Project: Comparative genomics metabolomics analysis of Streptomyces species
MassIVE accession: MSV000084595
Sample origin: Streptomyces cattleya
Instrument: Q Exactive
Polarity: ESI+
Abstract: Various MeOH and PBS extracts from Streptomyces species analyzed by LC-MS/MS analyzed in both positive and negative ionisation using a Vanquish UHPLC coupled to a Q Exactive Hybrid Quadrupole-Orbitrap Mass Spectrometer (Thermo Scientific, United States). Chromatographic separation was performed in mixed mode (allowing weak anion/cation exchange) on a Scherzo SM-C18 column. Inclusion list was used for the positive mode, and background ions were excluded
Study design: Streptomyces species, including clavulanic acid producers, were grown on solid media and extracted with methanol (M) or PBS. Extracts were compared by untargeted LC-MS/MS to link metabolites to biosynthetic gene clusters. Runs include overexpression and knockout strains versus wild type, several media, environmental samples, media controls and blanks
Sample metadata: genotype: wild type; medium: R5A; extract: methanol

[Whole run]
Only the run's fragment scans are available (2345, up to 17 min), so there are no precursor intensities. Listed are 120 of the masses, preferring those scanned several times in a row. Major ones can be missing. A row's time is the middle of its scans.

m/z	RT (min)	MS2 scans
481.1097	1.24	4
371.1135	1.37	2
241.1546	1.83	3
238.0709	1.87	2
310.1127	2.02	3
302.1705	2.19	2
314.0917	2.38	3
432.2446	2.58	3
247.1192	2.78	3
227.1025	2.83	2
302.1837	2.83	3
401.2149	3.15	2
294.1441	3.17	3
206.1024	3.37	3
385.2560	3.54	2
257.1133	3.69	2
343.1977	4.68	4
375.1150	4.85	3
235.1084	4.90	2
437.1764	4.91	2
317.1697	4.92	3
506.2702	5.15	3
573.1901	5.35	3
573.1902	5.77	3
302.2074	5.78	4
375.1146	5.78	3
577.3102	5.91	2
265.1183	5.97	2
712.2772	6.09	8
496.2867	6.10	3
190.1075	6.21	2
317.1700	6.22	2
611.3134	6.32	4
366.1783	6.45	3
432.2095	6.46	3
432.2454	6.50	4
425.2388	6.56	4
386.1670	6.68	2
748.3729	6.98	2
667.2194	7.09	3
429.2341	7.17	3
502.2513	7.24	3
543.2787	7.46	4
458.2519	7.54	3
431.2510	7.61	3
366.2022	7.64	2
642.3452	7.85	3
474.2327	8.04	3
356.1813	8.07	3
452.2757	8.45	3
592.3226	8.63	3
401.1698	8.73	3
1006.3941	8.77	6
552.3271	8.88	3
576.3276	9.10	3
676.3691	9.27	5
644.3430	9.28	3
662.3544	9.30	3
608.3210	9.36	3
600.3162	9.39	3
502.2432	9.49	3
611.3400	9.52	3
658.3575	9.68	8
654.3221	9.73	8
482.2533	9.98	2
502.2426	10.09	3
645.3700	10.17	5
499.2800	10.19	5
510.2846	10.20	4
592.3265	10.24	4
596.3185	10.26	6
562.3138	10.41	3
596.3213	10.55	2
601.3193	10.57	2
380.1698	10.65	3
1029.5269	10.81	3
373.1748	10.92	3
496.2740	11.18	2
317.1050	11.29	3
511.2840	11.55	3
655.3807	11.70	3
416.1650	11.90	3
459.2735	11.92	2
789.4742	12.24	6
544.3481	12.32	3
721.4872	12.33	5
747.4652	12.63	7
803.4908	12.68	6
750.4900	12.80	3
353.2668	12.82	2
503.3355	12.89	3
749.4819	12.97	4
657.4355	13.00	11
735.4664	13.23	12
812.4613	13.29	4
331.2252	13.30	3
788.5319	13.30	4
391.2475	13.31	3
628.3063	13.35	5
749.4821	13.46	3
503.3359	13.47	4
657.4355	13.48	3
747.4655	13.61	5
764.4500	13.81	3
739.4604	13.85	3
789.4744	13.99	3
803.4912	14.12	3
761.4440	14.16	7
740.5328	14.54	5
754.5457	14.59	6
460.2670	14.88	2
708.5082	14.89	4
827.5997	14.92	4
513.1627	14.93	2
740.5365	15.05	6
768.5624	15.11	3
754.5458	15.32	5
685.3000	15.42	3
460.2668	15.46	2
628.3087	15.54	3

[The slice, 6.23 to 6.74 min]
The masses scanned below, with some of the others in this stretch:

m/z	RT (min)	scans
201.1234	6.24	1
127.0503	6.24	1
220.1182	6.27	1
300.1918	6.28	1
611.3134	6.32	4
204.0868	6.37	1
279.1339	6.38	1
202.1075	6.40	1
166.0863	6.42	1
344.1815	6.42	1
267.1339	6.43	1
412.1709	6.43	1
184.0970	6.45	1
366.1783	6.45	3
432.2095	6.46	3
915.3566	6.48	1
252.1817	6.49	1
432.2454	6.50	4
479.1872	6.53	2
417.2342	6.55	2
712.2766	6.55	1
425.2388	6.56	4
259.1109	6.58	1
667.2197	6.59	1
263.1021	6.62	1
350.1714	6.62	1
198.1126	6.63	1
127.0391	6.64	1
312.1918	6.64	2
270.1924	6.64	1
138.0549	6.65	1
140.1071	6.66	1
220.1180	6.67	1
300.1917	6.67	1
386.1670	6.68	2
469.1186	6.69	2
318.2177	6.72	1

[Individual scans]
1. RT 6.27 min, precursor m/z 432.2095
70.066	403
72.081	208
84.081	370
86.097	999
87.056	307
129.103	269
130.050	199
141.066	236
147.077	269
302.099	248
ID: Low-mass fragments fit 147.077 C5H11N2O3+, 129.103 C6H13N2O+, 87.056 C3H7N2O+, 86.097 C5H12N+, 84.081 C5H10N+. No confident formula. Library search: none.

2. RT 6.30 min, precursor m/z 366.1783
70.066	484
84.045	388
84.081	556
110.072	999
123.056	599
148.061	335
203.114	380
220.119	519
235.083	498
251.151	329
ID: Low-mass fragments fit 123.056 C6H7N2O+, 110.072 C5H8N3+, 84.081 C5H10N+, 84.045 C4H6NO+. No confident formula. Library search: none.

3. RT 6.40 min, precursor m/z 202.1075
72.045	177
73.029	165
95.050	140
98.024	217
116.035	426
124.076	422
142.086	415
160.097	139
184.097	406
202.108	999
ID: Level 2: pantothenic acid | C9H17NO5 | [M+H-H2O]+ | CC(C)(CO)C(O)C(=O)NCCC(=O)O. Belongs to Organooxygen compounds.

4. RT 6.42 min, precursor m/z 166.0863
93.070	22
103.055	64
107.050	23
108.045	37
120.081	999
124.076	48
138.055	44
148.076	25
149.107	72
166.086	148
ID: Composition C9H12NO2+; not identified further. Confidence 1.00.

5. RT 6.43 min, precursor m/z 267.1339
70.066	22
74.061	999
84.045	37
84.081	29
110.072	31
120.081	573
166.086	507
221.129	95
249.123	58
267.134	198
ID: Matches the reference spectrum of H-Thr-Phe-OH. Formula C13H18N2O4, ion [M+H]+, structure CC(O)C(N)C(=O)NC(Cc1ccccc1)C(=O)O. Belongs to Organic acids and derivatives > Carboxylic acids and derivatives.

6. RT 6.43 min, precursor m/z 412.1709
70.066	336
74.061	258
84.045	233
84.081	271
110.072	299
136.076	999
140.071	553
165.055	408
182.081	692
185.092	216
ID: C18H26N3O8+; most likely C18H25N3O8 as [M+H]+. No structure assigned. Confidence 0.96.
Chance of each structure for C18H25N3O8 [M+H]+: Glu-Thr-Tyr, CC(O)C(NC(=O)C(N)CCC(=O)O)C(=O)NC(Cc1ccc(O)cc1)C(=O)O 48%; none of these 52%

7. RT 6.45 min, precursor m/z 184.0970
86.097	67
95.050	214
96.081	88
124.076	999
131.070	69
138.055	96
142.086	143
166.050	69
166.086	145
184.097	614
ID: Comes out with scan 3, and together they fit one molecule, C9H17NO5, as [M+H-H2O]+ there and [M+H-2H2O]+ here. So this ion is probably C9H14NO3+.

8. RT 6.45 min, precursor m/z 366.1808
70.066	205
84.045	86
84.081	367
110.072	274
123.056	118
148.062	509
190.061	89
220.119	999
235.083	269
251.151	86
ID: Low-mass fragments fit 148.062 C6H6N5+, 123.056 C6H7N2O+, 110.072 C5H8N3+, 84.081 C5H10N+, 84.045 C4H6NO+. No confident formula. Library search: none.

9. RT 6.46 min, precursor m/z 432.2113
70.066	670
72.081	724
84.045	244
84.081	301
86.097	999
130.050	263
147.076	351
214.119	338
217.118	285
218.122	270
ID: Low-mass fragments fit 147.076 C5H11N2O3+, 130.050 C5H8NO3+, 86.097 C5H12N+, 84.081 C5H10N+, 84.045 C4H6NO+. No confident formula. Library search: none.

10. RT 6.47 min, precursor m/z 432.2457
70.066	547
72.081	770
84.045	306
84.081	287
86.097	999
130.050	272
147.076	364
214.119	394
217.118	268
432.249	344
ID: Low-mass fragments fit 147.076 C5H11N2O3+, 130.050 C5H8NO3+, 86.097 C5H12N+, 84.081 C5H10N+. No confident formula. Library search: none.

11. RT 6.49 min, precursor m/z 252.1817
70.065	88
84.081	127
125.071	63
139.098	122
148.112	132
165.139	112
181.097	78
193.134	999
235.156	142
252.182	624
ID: Tentative composition C12H22N5O+. Confidence 0.67.

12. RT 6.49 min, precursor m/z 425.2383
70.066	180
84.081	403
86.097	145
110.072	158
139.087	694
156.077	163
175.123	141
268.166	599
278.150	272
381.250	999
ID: Losses from the precursor: CO2 to 381.250. Low-mass fragments fit 156.077 C6H10N3O2+, 139.087 C7H11N2O+, 110.072 C5H8N3+, 86.097 C5H12N+, 84.081 C5H10N+. No confident formula. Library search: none.

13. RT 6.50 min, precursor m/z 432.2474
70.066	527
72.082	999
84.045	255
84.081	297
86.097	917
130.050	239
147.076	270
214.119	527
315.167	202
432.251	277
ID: Low-mass fragments fit 147.076 C5H11N2O3+, 130.050 C5H8NO3+, 84.045 C4H6NO+. No confident formula. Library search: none.

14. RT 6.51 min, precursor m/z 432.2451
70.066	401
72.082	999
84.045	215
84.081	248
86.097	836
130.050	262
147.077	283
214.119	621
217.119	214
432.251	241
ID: Tentative composition C18H34N5O7+. This spectrum alone may not be enough to confirm it. Confidence 0.64.

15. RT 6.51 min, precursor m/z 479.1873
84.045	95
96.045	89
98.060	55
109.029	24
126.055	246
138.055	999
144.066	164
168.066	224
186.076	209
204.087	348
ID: [M+H-H2O]+ of C19H32N2O13; probably (NAG)(NAM)-None, CC(=O)NC1C(OC2C(CO)OC(O)C(NC(C)=O)C2OC(C)C(=O)O)OC(CO)C(O)C1O or a near isomer. Confidence 0.82. Likely class: Organooxygen compounds.
Chance of each structure: (NAG)(NAM)-None, CC(=O)NC1C(OC2C(CO)OC(O)C(NC(C)=O)C2OC(C)C(=O)O)OC(CO)C(O)C1O as [M+H-H2O]+ 24%; (NAG)(anNAM)-None, CC(=O)NC1C(OC2C3COC(O3)C(NC(C)=O)C2OC(C)C(=O)O)OC(CO)C(O)C1O as [M+H]+ 7%; beta-MurNAc-(1->4)-GlcpNAc, CC(=O)NC1C(O)OC(CO)C(OC2OC(CO)C(O)C(OC(C)C(=O)O)C2NC(C)=O)C1O as [M+H-H2O]+ 7%; CC(=O)NC1C(OC(=O)C(C)OC2C(O)C(CO)OC(O)C2NC(C)=O)OC(CO)C(O)C1O as [M+H-H2O]+ 3%; none of these 59%

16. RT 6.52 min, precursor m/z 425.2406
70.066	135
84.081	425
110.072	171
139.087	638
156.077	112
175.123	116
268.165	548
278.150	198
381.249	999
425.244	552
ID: Low-mass fragments fit 156.077 C6H10N3O2+, 139.087 C7H11N2O+, 110.072 C5H8N3+, 84.081 C5H10N+. No confident formula. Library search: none.

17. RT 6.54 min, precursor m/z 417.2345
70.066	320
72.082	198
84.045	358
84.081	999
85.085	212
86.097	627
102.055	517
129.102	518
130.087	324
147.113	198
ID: Tentative composition C18H33N4O7+. This spectrum alone may not be enough to confirm it. Confidence 0.59.

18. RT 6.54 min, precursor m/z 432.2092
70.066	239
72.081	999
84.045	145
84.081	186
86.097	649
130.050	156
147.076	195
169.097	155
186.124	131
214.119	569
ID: C17H30N5O8+; most likely C17H29N5O8 as [M+H]+. No structure assigned. A better scan would help confirm this. Confidence 0.89.

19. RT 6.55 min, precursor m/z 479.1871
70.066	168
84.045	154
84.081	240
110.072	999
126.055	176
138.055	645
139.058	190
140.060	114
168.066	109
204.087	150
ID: C19H31N2O12+; most likely C19H30N2O12 as [M+H]+. No structure assigned. Confidence 0.76.

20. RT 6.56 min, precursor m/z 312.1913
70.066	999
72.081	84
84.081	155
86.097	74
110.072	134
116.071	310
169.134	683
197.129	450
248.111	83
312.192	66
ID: C15H26N3O4+; most likely C15H25N3O4 as [M+H]+. No structure assigned. Confidence 0.97.

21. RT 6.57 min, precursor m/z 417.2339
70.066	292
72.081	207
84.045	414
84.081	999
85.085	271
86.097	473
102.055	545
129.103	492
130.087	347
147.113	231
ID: Tentative composition C18H33N4O7+. This spectrum alone may not be enough to confirm it. Confidence 0.59.

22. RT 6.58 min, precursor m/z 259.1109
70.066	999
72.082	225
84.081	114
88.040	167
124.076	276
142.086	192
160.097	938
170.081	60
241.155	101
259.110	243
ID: C11H19N2O3S+; most likely C11H18N2O3S as [M+H]+. No structure assigned. Confidence 0.87. Likely class: Carboxylic acids and derivatives.
Chance of each structure for C11H18N2O3S [M+H]+: C=CCSCC(NC(=O)C1CCCN1)C(=O)O (in silico) 19%; none of these 81%

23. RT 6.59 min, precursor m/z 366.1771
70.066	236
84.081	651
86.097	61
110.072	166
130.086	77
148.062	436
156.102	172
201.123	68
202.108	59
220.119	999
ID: Losses from the precursor: C6H10O4 to 220.119. Low-mass fragments fit 156.102 C8H14NO2+, 148.062 C6H6N5+, 130.086 C6H12NO2+, 110.072 C5H8N3+, 84.081 C5H10N+. Tentative formulas, best first: C16H24N5O5+, score 0.27. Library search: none.

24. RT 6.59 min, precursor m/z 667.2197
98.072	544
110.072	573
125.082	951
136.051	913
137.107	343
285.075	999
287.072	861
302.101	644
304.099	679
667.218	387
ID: Low-mass fragments fit 137.107 C8H13N2+, 125.082 C5H9N4+, 110.072 C5H8N3+, 98.072 C4H8N3+. No confident formula. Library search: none.

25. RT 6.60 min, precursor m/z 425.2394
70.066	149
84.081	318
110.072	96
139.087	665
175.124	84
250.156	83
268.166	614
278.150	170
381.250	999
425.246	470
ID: Losses from the precursor: CO2 to 381.250. C20H33N4O6+; most likely C20H32N4O6 as [M+H]+. No structure assigned. Confidence 0.78.

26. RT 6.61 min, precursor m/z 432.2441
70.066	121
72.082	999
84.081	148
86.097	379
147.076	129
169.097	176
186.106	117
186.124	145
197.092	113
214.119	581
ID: Low-mass fragments fit 169.097 C8H13N2O2+, 147.076 C5H11N2O3+. No confident formula. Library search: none.

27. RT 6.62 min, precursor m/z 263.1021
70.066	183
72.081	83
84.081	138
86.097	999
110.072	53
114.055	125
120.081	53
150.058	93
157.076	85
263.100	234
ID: Low-mass fragments fit 157.076 C10H9N2+, 120.081 C8H10N+, 114.055 C5H8NO2+, 86.097 C5H12N+, 84.081 C5H10N+. Tentative formulas, best first: C13H15N2O4+, score 0.85. The first would be C13H14N2O4 as [M+H]+. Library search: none.

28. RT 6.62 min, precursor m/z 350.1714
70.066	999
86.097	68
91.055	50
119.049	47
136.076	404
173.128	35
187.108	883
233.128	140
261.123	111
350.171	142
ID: [M+H]+ of C17H23N3O5; a weak lead is Tyr-Pro-Ala, CC(NC(=O)C1CCCN1C(=O)C(N)Cc1ccc(O)cc1)C(=O)O or something close to it. Confidence 0.64.

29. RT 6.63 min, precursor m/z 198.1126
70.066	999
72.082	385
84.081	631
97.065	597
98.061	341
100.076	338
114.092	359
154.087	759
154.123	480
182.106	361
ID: Losses from the precursor: CO2 to 154.123. C10H16NO3+; most likely C10H15NO3 as [M+H]+. No structure assigned. Confidence 0.84.

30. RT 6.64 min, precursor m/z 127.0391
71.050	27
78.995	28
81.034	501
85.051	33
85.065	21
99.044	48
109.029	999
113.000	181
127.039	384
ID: Composition C6H7O3+; not identified further. Confidence 1.00.

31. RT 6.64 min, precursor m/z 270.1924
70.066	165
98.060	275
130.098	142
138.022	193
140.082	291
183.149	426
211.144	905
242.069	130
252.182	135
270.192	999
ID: Losses from the precursor: H2O to 252.182. [M+H]+ of C12H23N5O2; a weak lead is cyclo(L-Leu-Arg), CC(C)CC1NC(=O)C(CCCNC(=N)N)NC1=O or something close to it. Confidence 0.52. Likely class: Carboxylic acids and derivatives.
Chance of each structure for C12H23N5O2 [M+H]+: cyclo(L-Leu-Arg), CC(C)CC1NC(=O)C(CCCNC(=N)N)NC1=O 44%; CCC(C)C1NC(=O)C(CCCNC(=N)N)NC1=O (in silico) 7%; none of these 49%

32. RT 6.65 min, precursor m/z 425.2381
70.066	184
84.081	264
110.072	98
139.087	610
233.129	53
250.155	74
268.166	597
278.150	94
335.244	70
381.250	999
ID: Losses from the precursor: CO2 to 381.250. C20H33N4O6+; most likely C20H32N4O6 as [M+H]+. No structure assigned. Confidence 0.78.

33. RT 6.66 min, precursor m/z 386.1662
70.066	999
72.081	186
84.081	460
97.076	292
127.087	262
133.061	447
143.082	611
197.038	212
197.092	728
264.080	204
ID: Low-mass fragments fit 143.082 C6H11N2O2+, 127.087 C6H11N2O+, 97.076 C5H9N2+, 84.081 C5H10N+. No confident formula. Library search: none.

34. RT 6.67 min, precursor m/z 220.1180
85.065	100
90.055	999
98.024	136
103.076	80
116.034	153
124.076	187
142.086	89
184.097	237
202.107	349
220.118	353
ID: Level 2: pantothenic acid | C9H17NO5 | [M+H]+ | C(O)(C(=O)NCCC(=O)O)C(C)(C)CO. Class: Organic oxygen compounds > Organooxygen compounds.

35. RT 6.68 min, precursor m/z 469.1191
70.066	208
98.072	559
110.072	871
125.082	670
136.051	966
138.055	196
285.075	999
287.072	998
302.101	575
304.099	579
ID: Ion C17H16F3N8O5+; neutral C17H15F3N8O5, RDBE 13; structure open.

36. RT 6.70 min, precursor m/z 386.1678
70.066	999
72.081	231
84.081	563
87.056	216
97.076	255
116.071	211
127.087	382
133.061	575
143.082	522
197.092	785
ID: Low-mass fragments fit 143.082 C6H11N2O2+, 127.087 C6H11N2O+, 97.076 C5H9N2+, 87.056 C3H7N2O+, 84.081 C5H10N+. No confident formula. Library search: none.

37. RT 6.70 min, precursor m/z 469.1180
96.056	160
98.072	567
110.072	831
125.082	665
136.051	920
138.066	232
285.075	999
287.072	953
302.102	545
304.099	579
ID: Low-mass fragments fit 138.066 C6H8N3O+, 125.082 C5H9N4+, 110.072 C5H8N3+, 98.072 C4H8N3+, 96.056 C4H6N3+. Tentative formulas, best first: C17H16F3N8O5+, score 0.46; C20H15F2N8O4+, score 0.46. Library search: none.

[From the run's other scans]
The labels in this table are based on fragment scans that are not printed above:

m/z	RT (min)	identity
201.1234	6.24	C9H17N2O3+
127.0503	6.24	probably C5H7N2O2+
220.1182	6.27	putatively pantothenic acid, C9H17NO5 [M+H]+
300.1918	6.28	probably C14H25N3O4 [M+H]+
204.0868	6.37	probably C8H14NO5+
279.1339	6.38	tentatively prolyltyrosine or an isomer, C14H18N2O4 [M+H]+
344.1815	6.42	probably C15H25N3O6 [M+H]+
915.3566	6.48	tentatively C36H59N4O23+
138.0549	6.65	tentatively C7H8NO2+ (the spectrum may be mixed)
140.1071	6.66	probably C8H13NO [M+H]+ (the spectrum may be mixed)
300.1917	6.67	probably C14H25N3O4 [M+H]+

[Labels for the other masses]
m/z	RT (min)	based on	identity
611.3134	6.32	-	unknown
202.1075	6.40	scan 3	putatively pantothenic acid, C9H17NO5 [M+H-H2O]+
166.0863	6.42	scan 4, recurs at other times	C9H12NO2+ (perhaps background, or a peak's tail)
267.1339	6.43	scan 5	putatively H-Thr-Phe-OH, C13H18N2O4 [M+H]+
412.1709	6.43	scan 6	probably C18H25N3O8 [M+H]+
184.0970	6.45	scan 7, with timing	probably [M+H-2H2O]+ of the molecule that gives 202.1075 (putatively pantothenic acid)
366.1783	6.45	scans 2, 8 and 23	unknown
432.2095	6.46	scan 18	probably C17H29N5O8 [M+H]+
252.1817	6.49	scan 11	tentatively C12H22N5O+
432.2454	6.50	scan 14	tentatively C18H34N5O7+
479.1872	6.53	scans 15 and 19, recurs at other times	likely (NAG)(NAM)-None or an isomer, C19H32N2O13 [M+H-H2O]+ (perhaps background, or a peak's tail)
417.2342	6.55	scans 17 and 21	tentatively C18H33N4O7+
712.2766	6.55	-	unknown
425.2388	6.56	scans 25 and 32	probably C20H32N4O6 [M+H]+
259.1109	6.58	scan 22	probably C11H18N2O3S [M+H]+
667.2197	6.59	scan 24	unknown
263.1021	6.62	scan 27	unknown
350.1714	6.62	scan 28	tentatively Tyr-Pro-Ala or an isomer, C17H23N3O5 [M+H]+
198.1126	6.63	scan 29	probably C10H15NO3 [M+H]+
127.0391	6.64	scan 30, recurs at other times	C6H7O3+ (perhaps background, or a peak's tail)
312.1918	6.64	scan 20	probably C15H25N3O4 [M+H]+
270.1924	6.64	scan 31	tentatively cyclo(L-Leu-Arg) or an isomer, C12H23N5O2 [M+H]+
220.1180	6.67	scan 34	putatively pantothenic acid, C9H17NO5 [M+H]+
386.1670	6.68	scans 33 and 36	unknown
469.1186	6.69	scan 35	C17H16F3N8O5+
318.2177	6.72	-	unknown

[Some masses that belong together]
- At 6.40 min, 2 masses probably come from one molecule, putatively pantothenic acid (C9H17NO5): 202.1075 [M+H-H2O]+ and 184.0970 [M+H-2H2O]+.